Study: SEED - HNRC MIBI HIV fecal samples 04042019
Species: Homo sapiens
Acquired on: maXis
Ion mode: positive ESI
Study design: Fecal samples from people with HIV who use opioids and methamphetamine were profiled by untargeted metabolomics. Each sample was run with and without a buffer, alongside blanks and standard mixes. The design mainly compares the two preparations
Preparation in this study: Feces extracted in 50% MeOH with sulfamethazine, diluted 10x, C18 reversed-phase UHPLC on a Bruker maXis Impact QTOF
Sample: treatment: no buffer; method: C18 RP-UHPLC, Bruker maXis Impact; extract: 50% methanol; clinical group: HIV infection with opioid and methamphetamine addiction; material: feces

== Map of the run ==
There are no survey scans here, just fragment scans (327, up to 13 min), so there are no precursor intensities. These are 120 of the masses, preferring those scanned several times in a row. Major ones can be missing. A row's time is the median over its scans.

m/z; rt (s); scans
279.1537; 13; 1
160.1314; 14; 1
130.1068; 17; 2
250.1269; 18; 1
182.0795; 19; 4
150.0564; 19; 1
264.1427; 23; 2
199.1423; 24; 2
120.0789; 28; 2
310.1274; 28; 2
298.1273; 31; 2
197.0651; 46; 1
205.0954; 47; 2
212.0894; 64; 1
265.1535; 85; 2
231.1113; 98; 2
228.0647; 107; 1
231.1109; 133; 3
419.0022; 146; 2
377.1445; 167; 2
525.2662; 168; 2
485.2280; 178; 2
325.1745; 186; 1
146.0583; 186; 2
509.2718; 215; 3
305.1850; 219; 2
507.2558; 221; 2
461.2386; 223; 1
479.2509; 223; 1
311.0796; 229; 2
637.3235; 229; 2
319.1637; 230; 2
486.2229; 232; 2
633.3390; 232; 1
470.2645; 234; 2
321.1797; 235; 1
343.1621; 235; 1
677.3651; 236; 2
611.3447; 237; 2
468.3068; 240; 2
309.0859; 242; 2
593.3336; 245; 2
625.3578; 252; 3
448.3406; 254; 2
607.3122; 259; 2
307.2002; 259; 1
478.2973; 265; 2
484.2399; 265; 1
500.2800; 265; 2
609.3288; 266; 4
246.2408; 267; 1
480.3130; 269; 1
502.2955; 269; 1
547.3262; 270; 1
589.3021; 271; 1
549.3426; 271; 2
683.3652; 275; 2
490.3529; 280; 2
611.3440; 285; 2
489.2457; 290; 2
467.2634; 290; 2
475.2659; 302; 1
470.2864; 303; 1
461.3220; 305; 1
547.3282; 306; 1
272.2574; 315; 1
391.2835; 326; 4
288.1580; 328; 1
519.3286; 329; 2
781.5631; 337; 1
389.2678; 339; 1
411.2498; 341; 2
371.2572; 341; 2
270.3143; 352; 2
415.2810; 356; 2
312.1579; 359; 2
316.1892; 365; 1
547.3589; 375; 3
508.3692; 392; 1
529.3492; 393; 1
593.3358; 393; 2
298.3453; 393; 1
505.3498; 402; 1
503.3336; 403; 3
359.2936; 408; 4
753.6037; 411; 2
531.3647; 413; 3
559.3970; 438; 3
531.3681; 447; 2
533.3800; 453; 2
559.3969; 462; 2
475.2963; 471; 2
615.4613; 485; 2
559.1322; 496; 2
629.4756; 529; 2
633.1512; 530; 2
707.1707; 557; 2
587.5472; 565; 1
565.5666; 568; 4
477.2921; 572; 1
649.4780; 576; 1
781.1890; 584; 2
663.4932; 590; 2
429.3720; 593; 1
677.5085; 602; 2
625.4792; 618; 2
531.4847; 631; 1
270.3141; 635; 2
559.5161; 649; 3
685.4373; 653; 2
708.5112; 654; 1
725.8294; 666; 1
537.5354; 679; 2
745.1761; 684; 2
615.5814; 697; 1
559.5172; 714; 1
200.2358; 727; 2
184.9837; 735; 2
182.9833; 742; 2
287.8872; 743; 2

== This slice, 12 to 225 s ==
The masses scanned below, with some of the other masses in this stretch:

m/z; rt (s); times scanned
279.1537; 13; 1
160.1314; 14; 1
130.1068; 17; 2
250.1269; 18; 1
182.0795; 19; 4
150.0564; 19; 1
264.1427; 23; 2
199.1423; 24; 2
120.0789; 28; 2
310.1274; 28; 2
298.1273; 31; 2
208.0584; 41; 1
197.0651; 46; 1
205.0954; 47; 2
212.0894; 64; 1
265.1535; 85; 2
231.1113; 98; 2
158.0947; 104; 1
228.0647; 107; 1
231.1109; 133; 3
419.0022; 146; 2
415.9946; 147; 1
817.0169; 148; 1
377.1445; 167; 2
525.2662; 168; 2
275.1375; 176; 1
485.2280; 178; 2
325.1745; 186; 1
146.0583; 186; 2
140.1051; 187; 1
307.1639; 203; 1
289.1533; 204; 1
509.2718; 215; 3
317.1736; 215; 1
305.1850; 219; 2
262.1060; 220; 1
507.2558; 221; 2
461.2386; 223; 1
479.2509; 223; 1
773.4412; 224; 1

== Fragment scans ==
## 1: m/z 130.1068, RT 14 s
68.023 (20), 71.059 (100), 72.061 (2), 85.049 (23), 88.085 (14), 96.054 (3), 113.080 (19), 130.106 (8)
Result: C4H12N5+; most likely C4H11N5 as [M+H]+. No structure assigned. (p = 1.00) Class: Organonitrogen compounds.

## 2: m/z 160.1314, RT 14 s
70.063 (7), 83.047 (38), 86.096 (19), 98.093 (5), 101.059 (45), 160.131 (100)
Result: The ion is C8H18NO2+. (p = 1.00)

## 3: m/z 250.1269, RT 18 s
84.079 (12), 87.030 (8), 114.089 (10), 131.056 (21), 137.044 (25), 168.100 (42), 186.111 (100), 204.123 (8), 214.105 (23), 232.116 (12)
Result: C10H20NO6+; most likely C10H19NO6 as [M+H]+. No structure assigned. (p = 0.98). Class: Carboxylic acids and derivatives.
Candidates for C10H19NO6 [M+H]+, with the chance of each: CC(C)C(NCC(=O)C(O)C(O)CO)C(=O)O 30%; O=C(O)CCCCNCC1(O)OCC(O)C1O 8%; none of these 62%

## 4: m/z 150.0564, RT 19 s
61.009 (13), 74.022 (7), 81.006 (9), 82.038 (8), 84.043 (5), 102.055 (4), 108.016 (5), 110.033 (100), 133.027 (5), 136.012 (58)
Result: Tentative composition C5H12NO2S+. Much of the strong signal is not assigned to this ion.

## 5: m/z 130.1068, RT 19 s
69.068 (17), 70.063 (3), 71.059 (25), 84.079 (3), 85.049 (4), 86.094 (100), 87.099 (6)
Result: Tentative composition C4H12N5+. A better scan would help confirm this. Much of the strong signal is not assigned to this ion.

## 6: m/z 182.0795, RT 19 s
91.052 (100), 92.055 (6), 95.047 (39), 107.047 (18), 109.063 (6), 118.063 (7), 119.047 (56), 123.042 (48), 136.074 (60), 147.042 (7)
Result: Putatively Tyrosine (C9H11NO3, [M+H]+): NC(Cc1ccc(O)cc1)C(=O)O. Class: Organic acids and derivatives / Carboxylic acids and derivatives.

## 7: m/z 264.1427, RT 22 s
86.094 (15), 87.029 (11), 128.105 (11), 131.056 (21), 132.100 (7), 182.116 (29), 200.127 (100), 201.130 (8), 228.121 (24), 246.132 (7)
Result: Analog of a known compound (CC(C)(C)C(N)C(=O)OCC(=O)C(O)C(O)C(O)CO); mass difference -30.0106, -CH2O. Ion C11H22NO6+, neutral C11H21NO6. Treat the relationship as a lead only.

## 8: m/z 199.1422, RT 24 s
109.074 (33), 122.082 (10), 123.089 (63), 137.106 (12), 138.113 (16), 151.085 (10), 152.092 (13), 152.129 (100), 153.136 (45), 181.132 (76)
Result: C10H19N2O2+; most likely C10H18N2O2 as [M+H]+. No structure assigned. (p = 0.82) Class: Azoles.

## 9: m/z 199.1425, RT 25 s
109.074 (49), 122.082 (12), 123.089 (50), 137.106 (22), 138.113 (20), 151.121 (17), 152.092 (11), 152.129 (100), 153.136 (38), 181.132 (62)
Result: C10H19N2O2+; most likely C10H18N2O2 as [M+H]+. No structure assigned. (p = 0.82) Class: Azoles.

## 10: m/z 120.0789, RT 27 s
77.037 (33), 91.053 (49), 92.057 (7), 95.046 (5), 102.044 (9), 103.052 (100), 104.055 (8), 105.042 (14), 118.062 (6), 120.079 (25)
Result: The ion is C8H10N+. (p = 1.00)

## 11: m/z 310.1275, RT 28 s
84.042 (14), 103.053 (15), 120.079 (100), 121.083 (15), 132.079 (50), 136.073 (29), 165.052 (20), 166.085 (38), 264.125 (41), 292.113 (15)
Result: The ion is C15H20NO6+. (p = 0.99)

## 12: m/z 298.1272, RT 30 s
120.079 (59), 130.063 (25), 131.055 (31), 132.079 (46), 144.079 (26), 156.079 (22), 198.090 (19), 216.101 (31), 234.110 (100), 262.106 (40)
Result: C14H20NO6+; most likely C14H19NO6 as [M+H]+. No structure assigned. (p = 0.99). Class: Carboxylic acids and derivatives.
Candidates for C14H19NO6 [M+H]+, with the chance of each: O=C(O)C(Cc1ccccc1)NCC1(O)OCC(O)C1O 28%; O=CC(NC(Cc1ccccc1)C(=O)O)C(O)C(O)CO (in silico) 5%; O=C(O)C(Cc1ccccc1)N=CC(O)C(O)C(O)CO (in silico) 3%; none of these 64%

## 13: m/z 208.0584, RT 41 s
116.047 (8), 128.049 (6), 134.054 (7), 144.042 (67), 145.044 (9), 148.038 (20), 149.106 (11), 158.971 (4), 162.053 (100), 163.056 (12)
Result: C10H10NO4+; most likely C10H9NO4 as [M+H]+. No structure assigned. (p = 0.98). Class: Indoles and derivatives.
Candidates for C10H9NO4 [M+H]+, with the chance of each: 2-(7-hydroxy-2-oxo-1,3-dihydroindol-3-yl)acetic acid, O=C(O)CC1C(=O)Nc2c(O)cccc21 14%; 2-(6-hydroxy-2-oxo-1,3-dihydroindol-3-yl)acetic acid, O=C(O)CC1C(=O)Nc2cc(O)ccc21 5%; 2-(5-hydroxy-2-oxo-1,3-dihydroindol-3-yl)acetic acid, O=C(O)CC1C(=O)Nc2ccc(O)cc21 (in silico) 3%; none of these 78%

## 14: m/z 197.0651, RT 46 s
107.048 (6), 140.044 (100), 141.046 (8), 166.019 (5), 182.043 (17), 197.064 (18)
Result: Tentatively 1,7-dimethyluric acid, Cn1c(=O)[nH]c2[nH]c(=O)n(C)c2c1=O (C7H8N4O3, [M+H]+). (p = 0.59). Class: Imidazopyrimidines.
Candidates for C7H8N4O3 [M+H]+, with the chance of each: 1,7-dimethyluric acid, Cn1c(=O)[nH]c2[nH]c(=O)n(C)c2c1=O 59%; 6,8-dihydroxy-3,7-dimethylpurin-2-one, Cn1c(=O)[nH]c(=O)c2c1[nH]c(=O)n2C 3%; none of these 38%

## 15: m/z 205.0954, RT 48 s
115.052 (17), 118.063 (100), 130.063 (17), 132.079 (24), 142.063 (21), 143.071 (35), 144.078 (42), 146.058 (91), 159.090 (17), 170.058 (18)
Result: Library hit: Tryptophan; C11H12N2O2; [M+H]+; NC(Cc1c[nH]c2ccccc12)C(=O)O. (Indoles and derivatives)

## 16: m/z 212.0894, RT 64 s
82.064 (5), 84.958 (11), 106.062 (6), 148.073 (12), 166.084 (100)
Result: C10H14NO4+; most likely C10H13NO4 as [M+H]+. No structure assigned. (p = 0.94)

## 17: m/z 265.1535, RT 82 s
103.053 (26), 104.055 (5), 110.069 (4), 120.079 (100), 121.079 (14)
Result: Tentatively Phenylalanylvaline, CC(C)C(NC(=O)C(N)Cc1ccccc1)C(=O)O or a related isomer (C14H20N2O3, [M+H]+). (p = 0.67) Class: Carboxylic acids and derivatives.

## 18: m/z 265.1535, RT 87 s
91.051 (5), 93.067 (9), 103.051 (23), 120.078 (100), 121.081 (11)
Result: Tentatively Phenylalanylvaline, CC(C)C(NC(=O)C(N)Cc1ccccc1)C(=O)O or a related isomer (C14H20N2O3, [M+H]+). (p = 0.67) Class: Carboxylic acids and derivatives.

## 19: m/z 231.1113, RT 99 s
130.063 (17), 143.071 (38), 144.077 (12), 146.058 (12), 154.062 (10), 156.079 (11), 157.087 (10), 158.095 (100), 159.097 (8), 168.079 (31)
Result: [M+H]+, C13H14N2O2, CC1NC(C(=O)O)Cc2c1[nH]c1ccccc21, Tetrahydroharman-3-carboxylic acid [level 2]. Belongs to Harmala alkaloids.

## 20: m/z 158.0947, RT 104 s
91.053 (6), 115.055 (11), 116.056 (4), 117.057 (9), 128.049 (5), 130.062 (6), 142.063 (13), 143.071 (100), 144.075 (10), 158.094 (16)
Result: C11H12N+; most likely C11H11N as [M+H]+. No structure assigned. (p = 0.79)

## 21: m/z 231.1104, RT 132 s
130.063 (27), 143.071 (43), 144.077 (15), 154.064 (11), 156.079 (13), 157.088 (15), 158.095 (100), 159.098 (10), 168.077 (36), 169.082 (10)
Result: [M+H]+ of C13H14N2O2, probably Tetrahydroharman-3-carboxylic acid, CC1NC(C(=O)O)Cc2c1[nH]c1ccccc21. (p = 0.73). Class: Harmala alkaloids.
Candidates for C13H14N2O2 [M+H]+, with the chance of each: Tetrahydroharman-3-carboxylic acid, CC1NC(C(=O)O)Cc2c1[nH]c1ccccc21 73%; CC1c2c([nH]c3ccccc23)CNC1C(=O)O 4%; none of these 23%

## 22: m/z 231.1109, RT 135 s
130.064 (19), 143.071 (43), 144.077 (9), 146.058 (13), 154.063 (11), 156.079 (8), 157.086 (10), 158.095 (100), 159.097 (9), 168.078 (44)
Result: Neutral formula C13H14N2O2 ([M+H]+); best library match Tetrahydroharman-3-carboxylic acid, SMILES c1ccc2[nH]c3c(c2c1)CC(C(=O)O)NC3C. (Alkaloids and derivatives > Harmala alkaloids)

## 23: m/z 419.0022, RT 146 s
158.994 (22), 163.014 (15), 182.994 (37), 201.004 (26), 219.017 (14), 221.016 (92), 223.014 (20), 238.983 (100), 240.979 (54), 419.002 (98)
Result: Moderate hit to Sucralose, C1(O)C(O)C(OC2(CCl)OC(CCl)C(O)C2O)OC(CO)C1Cl; C12H19Cl3O8 as [M+Na]+. The formula is firmer than the structure. Class: Organic oxygen compounds > Organooxygen compounds.

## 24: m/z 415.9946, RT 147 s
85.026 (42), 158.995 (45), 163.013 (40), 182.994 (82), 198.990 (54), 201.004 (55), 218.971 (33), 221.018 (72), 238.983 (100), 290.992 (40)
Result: Reads as metal adduct ion. (p = 0.68)

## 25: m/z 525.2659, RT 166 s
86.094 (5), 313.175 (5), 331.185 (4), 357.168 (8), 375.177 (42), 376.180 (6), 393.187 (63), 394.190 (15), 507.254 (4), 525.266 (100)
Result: Tentative composition C25H42NaO10+. (p = 0.51)

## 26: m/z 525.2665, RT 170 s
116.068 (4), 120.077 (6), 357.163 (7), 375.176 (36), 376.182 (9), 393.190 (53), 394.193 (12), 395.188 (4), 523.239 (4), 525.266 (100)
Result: Tentative composition C25H42NaO10+.

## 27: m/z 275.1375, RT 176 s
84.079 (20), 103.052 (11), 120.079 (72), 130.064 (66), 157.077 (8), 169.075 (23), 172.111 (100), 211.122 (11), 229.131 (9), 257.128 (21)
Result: C15H19N2O3+ fits the precursor's mass; [M+H]+ of C15H18N2O3. Structure not assigned.

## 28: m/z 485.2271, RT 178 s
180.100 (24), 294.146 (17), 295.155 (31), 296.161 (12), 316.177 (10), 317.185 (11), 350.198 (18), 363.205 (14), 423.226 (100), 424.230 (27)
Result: Candidate ion formulas, none certain: C26H33N2O7+, score 0.31.

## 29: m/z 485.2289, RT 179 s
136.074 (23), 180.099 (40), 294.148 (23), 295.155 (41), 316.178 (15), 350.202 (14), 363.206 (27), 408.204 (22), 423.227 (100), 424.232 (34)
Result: Candidate ion formulas, none certain: C26H33N2O7+, score 0.12.

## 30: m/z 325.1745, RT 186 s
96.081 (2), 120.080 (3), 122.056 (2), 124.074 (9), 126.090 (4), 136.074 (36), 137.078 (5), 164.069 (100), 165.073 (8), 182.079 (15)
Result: Tentative composition C16H25N2O5+. The call may need more than this one scan. (p = 0.67)

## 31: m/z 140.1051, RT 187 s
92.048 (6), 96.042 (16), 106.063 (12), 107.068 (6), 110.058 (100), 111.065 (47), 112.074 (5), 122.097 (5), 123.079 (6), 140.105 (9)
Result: C8H14NO+; most likely C8H13NO as [M+H]+. No structure assigned. (p = 0.74)

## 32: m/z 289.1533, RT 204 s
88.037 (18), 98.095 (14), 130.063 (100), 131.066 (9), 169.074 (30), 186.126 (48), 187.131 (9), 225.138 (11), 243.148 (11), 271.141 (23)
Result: C16H21N2O3+; most likely C16H20N2O3 as [M+H]+. No structure assigned. (p = 0.96) Class: Carboxylic acids and derivatives.

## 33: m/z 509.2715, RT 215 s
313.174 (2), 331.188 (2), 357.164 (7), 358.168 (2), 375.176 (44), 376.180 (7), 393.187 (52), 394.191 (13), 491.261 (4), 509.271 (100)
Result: Tentative composition C25H42NaO9+. (p = 0.60).
Candidates for C25H42O9 [M+Na]+, with the chance of each: CCC(C)(C)C(=O)OC1CC(C)(O)C(O)C2=CC(O)C(C)C(CCC(O)CC(O)CC(=O)O)C21 22%; none of these 78%

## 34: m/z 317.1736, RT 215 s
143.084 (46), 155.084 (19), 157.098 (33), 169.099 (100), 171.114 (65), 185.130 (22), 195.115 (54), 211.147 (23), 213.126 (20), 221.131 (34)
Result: The ion is C19H25O4+. (p = 0.99).
Candidates, with the chance of each: Cc1ccc2c(c1)C=CC(CO)C2CCC1CC(O)CC(=O)O1 as [M+H]+ 7%; CC1C=Cc2cc(CO)ccc2C1CCC(O)CC(O)CC(=O)O as [M+H-H2O]+ 4%; none of these 89%

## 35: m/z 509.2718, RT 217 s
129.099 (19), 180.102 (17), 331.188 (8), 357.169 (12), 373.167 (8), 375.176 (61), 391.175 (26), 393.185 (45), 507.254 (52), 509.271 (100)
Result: No annotation.

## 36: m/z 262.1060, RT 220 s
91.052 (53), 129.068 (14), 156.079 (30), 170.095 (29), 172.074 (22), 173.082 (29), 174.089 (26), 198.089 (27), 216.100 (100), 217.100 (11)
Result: C14H16NO4+; most likely C14H15NO4 as [M+H]+. No structure assigned. (p = 0.91)

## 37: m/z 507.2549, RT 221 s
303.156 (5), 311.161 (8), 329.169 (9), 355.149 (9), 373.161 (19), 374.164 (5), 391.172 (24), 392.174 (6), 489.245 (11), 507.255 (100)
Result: C25H40NaO9+; most likely C25H40O9 as [M+Na]+. No structure assigned. A better scan would help confirm this. (p = 0.72)

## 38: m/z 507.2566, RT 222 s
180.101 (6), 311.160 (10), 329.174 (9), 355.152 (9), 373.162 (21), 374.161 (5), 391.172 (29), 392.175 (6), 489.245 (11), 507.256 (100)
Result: C25H40NaO9+; most likely C25H40O9 as [M+Na]+. No structure assigned. (p = 0.74)

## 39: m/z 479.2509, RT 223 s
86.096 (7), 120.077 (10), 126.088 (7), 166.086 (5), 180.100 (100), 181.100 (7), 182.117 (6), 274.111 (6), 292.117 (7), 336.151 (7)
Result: Candidate ion formulas, none certain: C28H35N2O5+, score 0.10. Fragments with one fitting formula: 86.096 C5H12N+.

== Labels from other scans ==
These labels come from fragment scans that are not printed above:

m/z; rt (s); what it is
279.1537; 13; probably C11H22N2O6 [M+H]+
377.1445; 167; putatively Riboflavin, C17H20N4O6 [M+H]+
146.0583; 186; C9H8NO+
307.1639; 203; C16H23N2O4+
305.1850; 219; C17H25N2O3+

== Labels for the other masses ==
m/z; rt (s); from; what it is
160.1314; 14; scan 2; C8H18NO2+
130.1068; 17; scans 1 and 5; probably C4H11N5 [M+H]+
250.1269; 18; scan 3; probably C10H19NO6 [M+H]+
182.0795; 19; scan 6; putatively Tyrosine, C9H11NO3 [M+H]+
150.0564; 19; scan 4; tentatively C5H12NO2S+ (the spectrum may be mixed)
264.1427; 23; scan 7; C11H22NO6+
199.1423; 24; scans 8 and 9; probably C10H18N2O2 [M+H]+
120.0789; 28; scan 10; C8H10N+
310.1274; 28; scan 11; C15H20NO6+
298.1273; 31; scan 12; probably C14H19NO6 [M+H]+
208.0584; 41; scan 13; probably C10H9NO4 [M+H]+
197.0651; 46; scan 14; tentatively 1,7-dimethyluric acid, C7H8N4O3 [M+H]+
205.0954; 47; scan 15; putatively Tryptophan, C11H12N2O2 [M+H]+
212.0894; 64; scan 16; probably C10H13NO4 [M+H]+
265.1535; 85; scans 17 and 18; tentatively Phenylalanylvaline or an isomer, C14H20N2O3 [M+H]+
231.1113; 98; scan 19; putatively Tetrahydroharman-3-carboxylic acid, C13H14N2O2 [M+H]+
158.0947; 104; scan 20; probably C11H11N [M+H]+
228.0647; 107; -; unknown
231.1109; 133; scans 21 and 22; likely Tetrahydroharman-3-carboxylic acid, C13H14N2O2 [M+H]+
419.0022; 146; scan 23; tentatively Sucralose or an isomer, C12H19Cl3O8 [M+Na]+
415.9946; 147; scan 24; probably a metal adduct ion
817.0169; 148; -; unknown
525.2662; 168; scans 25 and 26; tentatively C25H42NaO10+
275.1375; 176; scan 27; probably C15H18N2O3 [M+H]+
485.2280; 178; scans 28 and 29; unknown
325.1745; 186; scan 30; tentatively C16H25N2O5+
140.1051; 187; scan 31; probably C8H13NO [M+H]+
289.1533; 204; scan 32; probably C16H20N2O3 [M+H]+
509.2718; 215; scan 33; tentatively C25H42NaO9+
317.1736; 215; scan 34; C19H25O4+
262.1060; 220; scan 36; probably C14H15NO4 [M+H]+
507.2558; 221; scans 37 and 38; probably C25H40O9 [M+Na]+
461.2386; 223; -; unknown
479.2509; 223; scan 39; unknown
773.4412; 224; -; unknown